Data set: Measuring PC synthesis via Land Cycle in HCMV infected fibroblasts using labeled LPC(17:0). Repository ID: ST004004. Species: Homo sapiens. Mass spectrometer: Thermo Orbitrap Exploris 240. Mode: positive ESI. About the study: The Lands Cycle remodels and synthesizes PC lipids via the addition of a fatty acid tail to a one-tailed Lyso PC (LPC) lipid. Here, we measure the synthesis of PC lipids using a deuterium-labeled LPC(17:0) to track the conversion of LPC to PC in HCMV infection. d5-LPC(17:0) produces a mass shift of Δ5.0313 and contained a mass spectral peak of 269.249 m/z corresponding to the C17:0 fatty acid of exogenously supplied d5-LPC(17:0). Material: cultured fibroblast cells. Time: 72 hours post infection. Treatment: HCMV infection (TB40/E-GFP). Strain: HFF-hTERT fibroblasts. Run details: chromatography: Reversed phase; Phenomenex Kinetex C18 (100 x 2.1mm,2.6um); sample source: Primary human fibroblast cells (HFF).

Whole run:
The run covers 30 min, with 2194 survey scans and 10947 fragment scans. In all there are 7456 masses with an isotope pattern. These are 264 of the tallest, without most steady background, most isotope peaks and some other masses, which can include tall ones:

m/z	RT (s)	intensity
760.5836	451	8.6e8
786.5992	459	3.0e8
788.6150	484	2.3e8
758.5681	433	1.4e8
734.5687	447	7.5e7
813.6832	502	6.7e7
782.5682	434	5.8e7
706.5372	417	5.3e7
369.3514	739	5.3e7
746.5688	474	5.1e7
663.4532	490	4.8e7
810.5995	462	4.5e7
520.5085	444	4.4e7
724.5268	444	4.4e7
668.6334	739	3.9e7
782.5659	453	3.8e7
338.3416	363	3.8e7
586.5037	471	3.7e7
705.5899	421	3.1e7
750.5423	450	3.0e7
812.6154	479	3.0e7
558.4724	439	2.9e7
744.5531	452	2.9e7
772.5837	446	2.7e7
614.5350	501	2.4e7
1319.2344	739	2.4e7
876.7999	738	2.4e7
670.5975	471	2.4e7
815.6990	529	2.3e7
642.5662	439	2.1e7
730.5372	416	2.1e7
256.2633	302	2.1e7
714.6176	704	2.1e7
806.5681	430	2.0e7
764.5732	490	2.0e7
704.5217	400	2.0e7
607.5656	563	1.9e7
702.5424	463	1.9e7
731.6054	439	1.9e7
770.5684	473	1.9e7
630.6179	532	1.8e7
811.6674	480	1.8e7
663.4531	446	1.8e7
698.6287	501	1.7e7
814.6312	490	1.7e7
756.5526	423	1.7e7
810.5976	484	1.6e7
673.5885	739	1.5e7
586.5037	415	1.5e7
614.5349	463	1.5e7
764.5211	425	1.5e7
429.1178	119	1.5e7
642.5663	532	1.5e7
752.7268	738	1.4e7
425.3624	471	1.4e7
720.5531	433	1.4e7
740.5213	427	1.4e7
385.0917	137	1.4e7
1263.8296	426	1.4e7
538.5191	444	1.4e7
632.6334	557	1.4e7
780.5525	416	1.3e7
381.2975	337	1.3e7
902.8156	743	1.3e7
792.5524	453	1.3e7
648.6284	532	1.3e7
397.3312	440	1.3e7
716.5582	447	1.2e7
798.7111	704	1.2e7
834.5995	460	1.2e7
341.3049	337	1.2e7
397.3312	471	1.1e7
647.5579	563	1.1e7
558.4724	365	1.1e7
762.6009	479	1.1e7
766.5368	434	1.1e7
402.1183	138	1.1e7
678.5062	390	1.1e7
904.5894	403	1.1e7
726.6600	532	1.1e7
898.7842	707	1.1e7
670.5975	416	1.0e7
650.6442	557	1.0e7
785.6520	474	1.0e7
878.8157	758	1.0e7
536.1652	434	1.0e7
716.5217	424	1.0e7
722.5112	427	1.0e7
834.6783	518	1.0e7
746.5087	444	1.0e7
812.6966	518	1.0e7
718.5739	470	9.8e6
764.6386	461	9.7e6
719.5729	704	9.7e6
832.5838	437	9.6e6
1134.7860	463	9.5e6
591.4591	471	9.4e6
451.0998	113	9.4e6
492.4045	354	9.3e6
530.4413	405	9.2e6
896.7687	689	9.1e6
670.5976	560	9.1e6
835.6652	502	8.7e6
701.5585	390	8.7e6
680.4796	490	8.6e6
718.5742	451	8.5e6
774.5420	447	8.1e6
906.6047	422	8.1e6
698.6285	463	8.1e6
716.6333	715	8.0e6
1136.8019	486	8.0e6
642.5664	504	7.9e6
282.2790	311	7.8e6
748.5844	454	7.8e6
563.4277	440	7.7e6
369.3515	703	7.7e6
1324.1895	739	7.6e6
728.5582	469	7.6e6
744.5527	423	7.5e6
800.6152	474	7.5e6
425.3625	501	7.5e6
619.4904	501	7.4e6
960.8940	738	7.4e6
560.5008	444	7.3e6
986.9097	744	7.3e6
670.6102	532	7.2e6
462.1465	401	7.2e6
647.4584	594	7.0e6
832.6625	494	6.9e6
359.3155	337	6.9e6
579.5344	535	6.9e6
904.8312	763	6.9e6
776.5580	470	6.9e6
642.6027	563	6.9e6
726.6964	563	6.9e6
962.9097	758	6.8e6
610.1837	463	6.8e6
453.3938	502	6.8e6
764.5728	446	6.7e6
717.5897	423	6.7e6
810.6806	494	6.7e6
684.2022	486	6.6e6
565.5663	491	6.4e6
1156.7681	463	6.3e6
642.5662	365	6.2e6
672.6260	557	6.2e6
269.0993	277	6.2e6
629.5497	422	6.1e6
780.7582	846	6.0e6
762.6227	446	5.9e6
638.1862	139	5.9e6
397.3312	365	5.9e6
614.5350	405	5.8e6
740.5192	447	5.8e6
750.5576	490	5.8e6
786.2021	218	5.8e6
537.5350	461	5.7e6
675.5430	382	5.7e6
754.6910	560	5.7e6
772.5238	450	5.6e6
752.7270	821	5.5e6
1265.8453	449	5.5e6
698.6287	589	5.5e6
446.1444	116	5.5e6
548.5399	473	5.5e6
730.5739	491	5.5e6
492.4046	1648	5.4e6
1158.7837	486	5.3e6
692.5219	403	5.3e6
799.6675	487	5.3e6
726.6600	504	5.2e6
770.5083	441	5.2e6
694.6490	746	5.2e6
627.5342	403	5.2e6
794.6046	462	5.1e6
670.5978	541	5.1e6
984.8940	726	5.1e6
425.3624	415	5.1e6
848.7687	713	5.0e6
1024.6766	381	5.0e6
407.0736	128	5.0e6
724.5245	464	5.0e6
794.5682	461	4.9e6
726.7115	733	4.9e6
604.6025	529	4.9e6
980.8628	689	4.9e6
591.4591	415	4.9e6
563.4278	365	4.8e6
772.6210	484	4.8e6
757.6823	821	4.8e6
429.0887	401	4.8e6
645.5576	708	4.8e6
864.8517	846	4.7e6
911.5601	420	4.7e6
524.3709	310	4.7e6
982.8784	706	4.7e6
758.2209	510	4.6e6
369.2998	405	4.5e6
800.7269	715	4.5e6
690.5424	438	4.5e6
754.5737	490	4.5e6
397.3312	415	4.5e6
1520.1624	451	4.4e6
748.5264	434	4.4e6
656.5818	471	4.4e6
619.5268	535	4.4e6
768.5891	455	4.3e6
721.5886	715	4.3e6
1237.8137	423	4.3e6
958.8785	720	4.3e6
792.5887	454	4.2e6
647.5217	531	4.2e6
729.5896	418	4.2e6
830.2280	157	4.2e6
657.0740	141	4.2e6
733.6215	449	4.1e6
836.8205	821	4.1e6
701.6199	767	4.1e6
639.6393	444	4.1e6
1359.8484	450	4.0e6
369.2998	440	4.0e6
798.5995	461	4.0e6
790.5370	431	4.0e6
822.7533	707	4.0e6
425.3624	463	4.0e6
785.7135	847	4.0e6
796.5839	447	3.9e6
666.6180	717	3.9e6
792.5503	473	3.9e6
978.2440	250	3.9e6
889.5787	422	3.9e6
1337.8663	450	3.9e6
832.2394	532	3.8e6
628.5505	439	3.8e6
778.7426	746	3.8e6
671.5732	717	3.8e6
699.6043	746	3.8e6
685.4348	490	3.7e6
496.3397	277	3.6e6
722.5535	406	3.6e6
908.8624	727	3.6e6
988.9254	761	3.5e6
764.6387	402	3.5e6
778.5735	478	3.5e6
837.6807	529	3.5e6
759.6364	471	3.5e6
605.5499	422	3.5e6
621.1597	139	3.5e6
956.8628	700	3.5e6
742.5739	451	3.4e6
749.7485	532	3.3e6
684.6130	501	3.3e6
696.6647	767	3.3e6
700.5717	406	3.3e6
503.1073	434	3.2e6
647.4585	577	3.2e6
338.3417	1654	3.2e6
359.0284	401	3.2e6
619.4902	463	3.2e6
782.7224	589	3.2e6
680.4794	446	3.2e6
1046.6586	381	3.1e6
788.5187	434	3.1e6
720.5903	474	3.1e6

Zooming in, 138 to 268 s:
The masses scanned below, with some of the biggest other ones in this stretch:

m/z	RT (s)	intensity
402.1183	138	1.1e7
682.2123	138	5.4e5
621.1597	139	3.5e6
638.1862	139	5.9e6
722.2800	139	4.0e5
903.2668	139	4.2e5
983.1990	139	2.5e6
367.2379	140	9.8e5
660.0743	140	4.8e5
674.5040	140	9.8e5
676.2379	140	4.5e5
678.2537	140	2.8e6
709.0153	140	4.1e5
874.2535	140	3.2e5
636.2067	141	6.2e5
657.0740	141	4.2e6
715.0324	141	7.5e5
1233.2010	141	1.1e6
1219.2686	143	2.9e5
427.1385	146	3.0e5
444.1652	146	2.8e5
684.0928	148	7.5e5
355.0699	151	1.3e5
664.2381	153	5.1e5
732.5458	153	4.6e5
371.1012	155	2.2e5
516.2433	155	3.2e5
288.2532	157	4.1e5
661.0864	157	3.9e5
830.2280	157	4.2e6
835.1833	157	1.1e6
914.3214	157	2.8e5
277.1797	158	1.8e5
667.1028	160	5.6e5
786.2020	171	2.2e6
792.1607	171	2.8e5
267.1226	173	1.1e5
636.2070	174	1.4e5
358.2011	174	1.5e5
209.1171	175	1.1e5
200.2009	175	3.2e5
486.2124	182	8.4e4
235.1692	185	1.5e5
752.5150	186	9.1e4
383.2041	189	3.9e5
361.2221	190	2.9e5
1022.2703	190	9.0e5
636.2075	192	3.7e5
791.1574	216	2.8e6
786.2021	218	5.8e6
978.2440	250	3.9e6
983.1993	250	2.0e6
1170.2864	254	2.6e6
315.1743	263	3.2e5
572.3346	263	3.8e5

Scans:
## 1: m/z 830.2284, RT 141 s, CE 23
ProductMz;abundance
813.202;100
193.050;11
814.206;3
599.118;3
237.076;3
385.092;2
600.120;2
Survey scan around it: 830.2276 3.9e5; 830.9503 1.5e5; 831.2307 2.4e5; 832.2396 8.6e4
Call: Tentatively O=C1OCCOCCOC(=O)c2ccc(cc2)C(=O)OCCOC(=O)c2ccc(cc2)C(=O)OCCOC(=O)c2ccc(cc2)C(=O)OCCOC(=O)c2ccc1cc2 (C42H36O17, [M+NH4]+). Confidence 0.54.
Possible structures for C42H36O17 [M+NH4]+ (probability): 0.54 O=C1OCCOCCOC(=O)c2ccc(cc2)C(=O)OCCOC(=O)c2ccc(cc2)C(=O)OCCOC(=O)c2ccc(cc2)C(=O)OCCOC(=O)c2ccc1cc2; 0.46 none of these
Assigned peaks: m/z 193.050 C10H9O4+; m/z 813.202 C42H37O17+ (loss of NH3)

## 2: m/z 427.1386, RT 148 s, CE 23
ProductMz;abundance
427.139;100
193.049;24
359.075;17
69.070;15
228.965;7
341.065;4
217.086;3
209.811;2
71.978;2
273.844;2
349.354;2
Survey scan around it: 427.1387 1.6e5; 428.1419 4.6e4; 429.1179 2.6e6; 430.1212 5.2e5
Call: Best ion formula, uncertain: C23H23O8+. Confidence 0.83.
Assigned peaks: m/z 69.070 C5H9+; m/z 193.049 C10H9O4+; m/z 217.086 C13H13O3+; m/z 341.065 C18H13O7+ (loss of C5H10O); m/z 359.075 C18H15O8+ (loss of C5H8); m/z 427.139 C23H23O8+ precursor

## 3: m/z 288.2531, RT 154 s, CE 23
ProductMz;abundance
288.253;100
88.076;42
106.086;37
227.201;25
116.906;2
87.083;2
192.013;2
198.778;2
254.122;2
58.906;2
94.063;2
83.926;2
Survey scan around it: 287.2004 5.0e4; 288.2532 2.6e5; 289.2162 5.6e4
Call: Lauryl diethanolamide, CCCCCCCCCCCC(=O)N(CCO)CCO or a close isomer (C16H33NO3, [M+H]+). Confidence 0.97. Class: Fatty Acyls.
Possible structures for C16H33NO3 [M+H]+ (probability): 0.16 Lauryl diethanolamide, CCCCCCCCCCCC(=O)N(CCO)CCO; 0.84 none of these
Assigned peaks: m/z 88.076 C4H10NO+; m/z 106.086 C4H12NO2+ (loss of C12H22O); m/z 227.201 C14H27O2+ (loss of C2H7NO); m/z 288.253 C16H34NO3+ precursor

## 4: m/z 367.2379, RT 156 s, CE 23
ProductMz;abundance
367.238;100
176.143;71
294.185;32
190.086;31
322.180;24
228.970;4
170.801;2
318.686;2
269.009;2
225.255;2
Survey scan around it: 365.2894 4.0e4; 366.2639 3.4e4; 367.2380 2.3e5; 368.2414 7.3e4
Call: Best structure, with high confidence: 2-Benzyl-2-dimethylamino-1-(4-morpholinophenyl)-1-butanone, CCC(Cc1ccccc1)(C(=O)c1ccc(N2CCOCC2)cc1)N(C)C (C23H30N2O2, [M+H]+). Confidence 0.93. Class: Oxazinanes.
Possible structures for C23H30N2O2 [M+H]+ (probability): 0.93 2-Benzyl-2-dimethylamino-1-(4-morpholinophenyl)-1-butanone, CCC(Cc1ccccc1)(C(=O)c1ccc(N2CCOCC2)cc1)N(C)C; 0.07 none of these
Assigned peaks: m/z 176.143 C12H18N+ (piece *C(CC)(Cc1ccccc1)N(C)C); m/z 190.086 C11H12NO2+ (piece *C(=O)c1ccc(N2CCOCC2)cc1); m/z 294.185 C20H24NO+ (loss of C3H7NO); m/z 322.180 C21H24NO2+ (loss of C2H7N); m/z 367.238 C23H31N2O2+ precursor

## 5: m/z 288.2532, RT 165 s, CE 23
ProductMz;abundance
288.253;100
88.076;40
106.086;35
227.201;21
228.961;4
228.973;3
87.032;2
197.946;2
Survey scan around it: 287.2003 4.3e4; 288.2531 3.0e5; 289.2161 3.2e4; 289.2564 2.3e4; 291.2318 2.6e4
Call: Lauryl diethanolamide, CCCCCCCCCCCC(=O)N(CCO)CCO or a close isomer (C16H33NO3, [M+H]+). Confidence 0.98.
Possible structures for C16H33NO3 [M+H]+ (probability): 0.16 Lauryl diethanolamide, CCCCCCCCCCCC(=O)N(CCO)CCO; 0.84 none of these
Assigned peaks: m/z 88.076 C4H10NO+; m/z 106.086 C4H12NO2+ (loss of C12H22O); m/z 227.201 C14H27O2+ (loss of C2H7NO); m/z 288.253 C16H34NO3+ precursor

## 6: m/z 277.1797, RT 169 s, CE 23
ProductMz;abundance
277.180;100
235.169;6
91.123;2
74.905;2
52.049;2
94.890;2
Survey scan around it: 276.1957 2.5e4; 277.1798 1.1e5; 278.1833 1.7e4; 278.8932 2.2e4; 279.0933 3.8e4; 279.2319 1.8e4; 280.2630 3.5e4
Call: Best ion formula, uncertain: C17H25O3+.

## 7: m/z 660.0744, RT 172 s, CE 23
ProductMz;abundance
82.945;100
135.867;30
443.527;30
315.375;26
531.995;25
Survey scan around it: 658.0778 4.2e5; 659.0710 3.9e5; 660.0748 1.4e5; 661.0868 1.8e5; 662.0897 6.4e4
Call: Reads as inorganic or metal-containing ion. Confidence 0.65.

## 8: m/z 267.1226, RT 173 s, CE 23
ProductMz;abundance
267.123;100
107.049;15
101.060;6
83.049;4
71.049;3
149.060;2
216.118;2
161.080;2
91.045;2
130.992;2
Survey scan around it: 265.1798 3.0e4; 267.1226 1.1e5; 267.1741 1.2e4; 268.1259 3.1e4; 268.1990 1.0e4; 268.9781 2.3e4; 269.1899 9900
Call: Composition C14H19O5+; not identified further. Confidence 0.99.
Assigned peaks: m/z 71.049 C4H7O+ (loss of C10H12O4); m/z 83.049 C5H7O+ (loss of C9H12O4); m/z 101.060 C5H9O2+ (loss of C9H10O3); m/z 107.049 C7H7O+ (loss of C7H12O4); m/z 149.060 C9H9O2+ (loss of C5H10O3); m/z 161.080 C7H13O4+ (loss of C7H6O); m/z 267.123 C14H19O5+ precursor

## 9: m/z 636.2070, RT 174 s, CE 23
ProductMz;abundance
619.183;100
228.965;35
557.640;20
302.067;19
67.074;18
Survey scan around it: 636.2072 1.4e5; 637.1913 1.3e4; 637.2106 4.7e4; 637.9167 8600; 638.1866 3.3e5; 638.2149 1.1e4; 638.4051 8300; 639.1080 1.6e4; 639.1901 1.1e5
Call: Ranked ion formulas (unconfirmed): C30H40BrFN3O6+ 0.14; C28H37F3NO10S+ 0.14; C30H34F3N3O7P+ 0.11. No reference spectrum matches.

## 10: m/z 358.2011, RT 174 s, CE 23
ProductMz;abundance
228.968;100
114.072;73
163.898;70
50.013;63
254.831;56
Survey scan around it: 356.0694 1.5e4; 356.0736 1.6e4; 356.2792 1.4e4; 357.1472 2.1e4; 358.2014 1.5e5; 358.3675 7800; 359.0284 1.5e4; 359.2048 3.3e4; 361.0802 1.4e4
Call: Best ion formula, uncertain: C21H28NO4+.

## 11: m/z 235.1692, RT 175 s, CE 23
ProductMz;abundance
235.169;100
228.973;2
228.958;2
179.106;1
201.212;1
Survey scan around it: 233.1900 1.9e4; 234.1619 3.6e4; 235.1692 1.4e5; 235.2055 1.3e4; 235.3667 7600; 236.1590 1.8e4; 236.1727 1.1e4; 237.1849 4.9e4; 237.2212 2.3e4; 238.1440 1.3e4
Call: Best ion formula, uncertain: C15H23O2+.

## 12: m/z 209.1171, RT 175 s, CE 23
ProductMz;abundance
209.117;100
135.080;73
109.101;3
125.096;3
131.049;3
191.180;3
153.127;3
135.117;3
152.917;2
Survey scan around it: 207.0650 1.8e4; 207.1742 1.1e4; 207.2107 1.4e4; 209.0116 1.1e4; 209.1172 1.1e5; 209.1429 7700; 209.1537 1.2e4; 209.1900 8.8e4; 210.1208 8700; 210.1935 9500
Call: Composition C12H17O3+; not identified further. Confidence 0.99.
Assigned peaks: m/z 109.101 C8H13+ (loss of C4H4O3); m/z 125.096 C8H13O+ (loss of C4H4O2); m/z 135.080 C9H11O+ (loss of C3H6O2); m/z 209.117 C12H17O3+ precursor

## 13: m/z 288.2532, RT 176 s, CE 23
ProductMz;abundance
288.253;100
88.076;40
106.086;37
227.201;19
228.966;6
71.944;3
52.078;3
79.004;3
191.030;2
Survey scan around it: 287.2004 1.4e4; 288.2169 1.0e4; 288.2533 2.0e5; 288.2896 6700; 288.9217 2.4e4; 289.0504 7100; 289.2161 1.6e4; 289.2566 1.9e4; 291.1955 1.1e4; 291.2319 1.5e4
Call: Lauryl diethanolamide, CCCCCCCCCCCC(=O)N(CCO)CCO or a close isomer (C16H33NO3, [M+H]+). Confidence 0.97.
Possible structures for C16H33NO3 [M+H]+ (probability): 0.16 Lauryl diethanolamide, CCCCCCCCCCCC(=O)N(CCO)CCO; 0.84 none of these
Assigned peaks: m/z 88.076 C4H10NO+; m/z 106.086 C4H12NO2+ (loss of C12H22O); m/z 227.201 C14H27O2+ (loss of C2H7NO); m/z 288.253 C16H34NO3+ precursor

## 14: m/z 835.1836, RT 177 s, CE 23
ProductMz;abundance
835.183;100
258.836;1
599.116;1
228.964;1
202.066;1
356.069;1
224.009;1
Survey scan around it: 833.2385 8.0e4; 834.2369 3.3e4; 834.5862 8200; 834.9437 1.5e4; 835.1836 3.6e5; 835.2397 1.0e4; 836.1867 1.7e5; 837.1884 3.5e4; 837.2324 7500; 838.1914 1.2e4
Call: This mass peaks at the same time as that of scan 1, and the two masses fit one molecule, C42H36O17, as [M+NH4]+ there and [M+Na]+ here. So this ion is probably C42H36NaO17+.

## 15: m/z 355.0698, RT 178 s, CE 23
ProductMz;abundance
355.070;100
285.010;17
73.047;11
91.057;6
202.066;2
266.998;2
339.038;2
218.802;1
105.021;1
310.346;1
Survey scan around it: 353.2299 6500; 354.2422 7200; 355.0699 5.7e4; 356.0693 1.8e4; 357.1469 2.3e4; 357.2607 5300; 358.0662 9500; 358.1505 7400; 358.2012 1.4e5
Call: Reads as siloxane background ion. Confidence 0.95.

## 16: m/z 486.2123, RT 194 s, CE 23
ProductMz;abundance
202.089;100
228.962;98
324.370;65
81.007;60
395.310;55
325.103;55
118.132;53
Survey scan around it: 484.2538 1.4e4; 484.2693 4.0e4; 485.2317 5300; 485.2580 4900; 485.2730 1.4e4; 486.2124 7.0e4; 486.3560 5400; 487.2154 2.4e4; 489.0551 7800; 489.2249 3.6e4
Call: Best ion formula, uncertain: C26H32NO8+. This ion alone may not settle the call. Much of the strong signal is not assigned to this ion.

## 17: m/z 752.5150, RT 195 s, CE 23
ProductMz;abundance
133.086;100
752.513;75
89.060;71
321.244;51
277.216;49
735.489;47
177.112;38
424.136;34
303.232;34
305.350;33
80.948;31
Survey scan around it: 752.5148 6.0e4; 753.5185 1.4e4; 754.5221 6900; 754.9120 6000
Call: Composition C38H74NO13+; not identified further. Confidence 0.97.
Assigned peaks: m/z 89.060 C4H9O2+; m/z 133.086 C6H13O3+; m/z 177.112 C8H17O4+; m/z 277.216 C18H29O2+; m/z 303.232 C20H31O2+; m/z 321.244 C23H31N+•; m/z 735.489 C38H71O13+ (loss of NH3); m/z 752.513 C38H74NO13+ precursor

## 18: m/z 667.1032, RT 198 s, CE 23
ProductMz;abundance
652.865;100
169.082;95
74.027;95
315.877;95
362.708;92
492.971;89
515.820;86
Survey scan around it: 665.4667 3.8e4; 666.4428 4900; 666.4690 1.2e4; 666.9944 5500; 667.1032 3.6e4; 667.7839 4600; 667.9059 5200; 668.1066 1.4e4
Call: Reads as inorganic or metal-containing ion. Confidence 0.65.

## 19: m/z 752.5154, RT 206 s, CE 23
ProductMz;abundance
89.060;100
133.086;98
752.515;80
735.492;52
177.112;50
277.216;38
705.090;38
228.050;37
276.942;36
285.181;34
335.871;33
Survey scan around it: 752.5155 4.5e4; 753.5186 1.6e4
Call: Composition C38H74NO13+; not identified further. Confidence 0.97.
Assigned peaks: m/z 89.060 C4H9O2+; m/z 133.086 C6H13O3+; m/z 177.112 C8H17O4+; m/z 228.050 C9H10NO6+; m/z 277.216 C18H29O2+; m/z 752.515 C38H74NO13+ precursor

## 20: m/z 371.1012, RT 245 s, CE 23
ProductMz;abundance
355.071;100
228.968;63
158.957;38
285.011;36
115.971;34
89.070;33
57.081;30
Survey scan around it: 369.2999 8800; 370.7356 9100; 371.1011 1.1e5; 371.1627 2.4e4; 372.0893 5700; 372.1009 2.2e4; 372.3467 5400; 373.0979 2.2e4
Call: Reads as siloxane background ion. This scan alone may not settle the call. Confidence 0.93.

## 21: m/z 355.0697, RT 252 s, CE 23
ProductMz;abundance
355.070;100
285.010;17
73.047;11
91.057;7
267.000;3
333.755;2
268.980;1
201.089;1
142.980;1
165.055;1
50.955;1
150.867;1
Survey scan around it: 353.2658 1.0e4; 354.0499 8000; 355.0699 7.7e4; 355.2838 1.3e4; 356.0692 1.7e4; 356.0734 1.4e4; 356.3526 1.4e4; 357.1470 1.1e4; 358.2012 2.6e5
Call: Reads as siloxane background ion. Confidence 0.95.

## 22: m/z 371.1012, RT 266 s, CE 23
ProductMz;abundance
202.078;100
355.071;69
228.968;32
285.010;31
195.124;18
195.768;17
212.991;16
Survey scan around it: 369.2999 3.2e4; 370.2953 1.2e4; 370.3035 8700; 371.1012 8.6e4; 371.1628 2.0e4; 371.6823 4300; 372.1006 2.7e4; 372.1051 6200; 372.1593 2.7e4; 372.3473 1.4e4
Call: Reads as siloxane background ion. This scan alone may not settle the call. Confidence 0.93.

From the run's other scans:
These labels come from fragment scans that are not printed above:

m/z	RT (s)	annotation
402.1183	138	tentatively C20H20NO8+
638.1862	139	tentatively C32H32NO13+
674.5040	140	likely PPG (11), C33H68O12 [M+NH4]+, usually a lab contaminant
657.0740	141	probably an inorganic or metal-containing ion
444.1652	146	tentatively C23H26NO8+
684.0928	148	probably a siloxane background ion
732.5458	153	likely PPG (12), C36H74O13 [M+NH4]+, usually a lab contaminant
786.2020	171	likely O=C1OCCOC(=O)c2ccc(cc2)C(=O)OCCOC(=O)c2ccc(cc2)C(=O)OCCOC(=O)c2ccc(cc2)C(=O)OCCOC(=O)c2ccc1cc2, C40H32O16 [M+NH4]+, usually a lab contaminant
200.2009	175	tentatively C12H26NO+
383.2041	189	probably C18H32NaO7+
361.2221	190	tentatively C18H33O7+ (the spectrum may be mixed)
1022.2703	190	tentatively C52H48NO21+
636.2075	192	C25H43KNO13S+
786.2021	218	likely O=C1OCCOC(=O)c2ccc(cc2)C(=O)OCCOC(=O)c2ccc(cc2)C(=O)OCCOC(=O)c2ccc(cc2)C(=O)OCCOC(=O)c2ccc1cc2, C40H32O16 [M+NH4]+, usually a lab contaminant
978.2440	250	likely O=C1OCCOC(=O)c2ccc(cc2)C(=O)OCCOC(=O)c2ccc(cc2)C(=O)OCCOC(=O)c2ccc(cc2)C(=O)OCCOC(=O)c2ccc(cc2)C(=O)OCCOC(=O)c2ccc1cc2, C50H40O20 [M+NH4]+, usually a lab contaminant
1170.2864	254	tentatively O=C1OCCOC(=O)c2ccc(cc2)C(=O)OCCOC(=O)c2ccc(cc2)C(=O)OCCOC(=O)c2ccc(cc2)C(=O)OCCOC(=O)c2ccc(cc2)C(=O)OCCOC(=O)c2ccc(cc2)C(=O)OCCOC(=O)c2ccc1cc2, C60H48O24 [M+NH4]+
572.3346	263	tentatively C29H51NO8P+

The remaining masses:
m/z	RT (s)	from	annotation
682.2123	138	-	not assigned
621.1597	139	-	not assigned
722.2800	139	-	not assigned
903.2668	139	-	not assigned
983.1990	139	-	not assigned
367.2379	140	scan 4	2-Benzyl-2-dimethylamino-1-(4-morpholinophenyl)-1-butanone, C23H30N2O2 [M+H]+, usually a lab contaminant
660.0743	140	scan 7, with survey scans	probably an isotope peak of 657.0740
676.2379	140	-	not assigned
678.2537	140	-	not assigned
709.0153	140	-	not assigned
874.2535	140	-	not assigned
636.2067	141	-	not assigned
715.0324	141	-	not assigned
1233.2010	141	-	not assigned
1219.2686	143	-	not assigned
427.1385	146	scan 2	tentatively C23H23O8+
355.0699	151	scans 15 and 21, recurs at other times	probably a siloxane background ion (perhaps background, or a peak's tail)
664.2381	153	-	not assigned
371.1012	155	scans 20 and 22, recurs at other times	probably a siloxane background ion (perhaps background, or a peak's tail)
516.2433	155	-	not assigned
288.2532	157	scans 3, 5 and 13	Lauryl diethanolamide or an isomer, C16H33NO3 [M+H]+, usually a lab contaminant
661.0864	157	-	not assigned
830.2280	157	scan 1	tentatively O=C1OCCOCCOC(=O)c2ccc(cc2)C(=O)OCCOC(=O)c2ccc(cc2)C(=O)OCCOC(=O)c2ccc(cc2)C(=O)OCCOC(=O)c2ccc1cc2, C42H36O17 [M+NH4]+, usually a lab contaminant
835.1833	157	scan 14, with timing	probably [M+Na]+ of the molecule that gives 830.2280 (C42H36O17), usually a lab contaminant
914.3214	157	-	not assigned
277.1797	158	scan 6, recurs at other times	tentatively C17H25O3+ (perhaps background, or a peak's tail)
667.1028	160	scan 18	probably an inorganic or metal-containing ion
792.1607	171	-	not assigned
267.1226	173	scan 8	C14H19O5+
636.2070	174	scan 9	not assigned
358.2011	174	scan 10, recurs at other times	tentatively C21H28NO4+ (perhaps background, or a peak's tail)
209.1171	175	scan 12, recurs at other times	C12H17O3+ (perhaps background, or a peak's tail)
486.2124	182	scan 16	tentatively C26H32NO8+ (the spectrum may be mixed)
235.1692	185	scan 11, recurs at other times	tentatively C15H23O2+ (perhaps background, or a peak's tail)
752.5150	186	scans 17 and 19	C38H74NO13+
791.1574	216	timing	probably [M+Na]+ of the molecule that gives 786.2021 (C40H32O16), usually a lab contaminant
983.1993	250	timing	probably [M+Na]+ of the molecule that gives 978.2440 (C50H40O20), usually a lab contaminant
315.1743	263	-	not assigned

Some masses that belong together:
- At 157 s, 2 masses probably come from one molecule, tentatively O=C1OCCOCCOC(=O)c2ccc(cc2)C(=O)OCCOC(=O)c2ccc(cc2)C(=O)OCCOC(=O)c2ccc(cc2)C(=O)OCCOC(=O)c2ccc1cc2 (C42H36O17), usually a lab contaminant: 830.2280 [M+NH4]+ and 835.1833 [M+Na]+.
- At 218 s, 2 masses probably come from one molecule, likely O=C1OCCOC(=O)c2ccc(cc2)C(=O)OCCOC(=O)c2ccc(cc2)C(=O)OCCOC(=O)c2ccc(cc2)C(=O)OCCOC(=O)c2ccc1cc2 (C40H32O16), usually a lab contaminant: 786.2021 [M+NH4]+ and 791.1574 [M+Na]+.
- At 250 s, 2 masses probably come from one molecule, likely O=C1OCCOC(=O)c2ccc(cc2)C(=O)OCCOC(=O)c2ccc(cc2)C(=O)OCCOC(=O)c2ccc(cc2)C(=O)OCCOC(=O)c2ccc(cc2)C(=O)OCCOC(=O)c2ccc1cc2 (C50H40O20), usually a lab contaminant: 978.2440 [M+NH4]+ and 983.1993 [M+Na]+.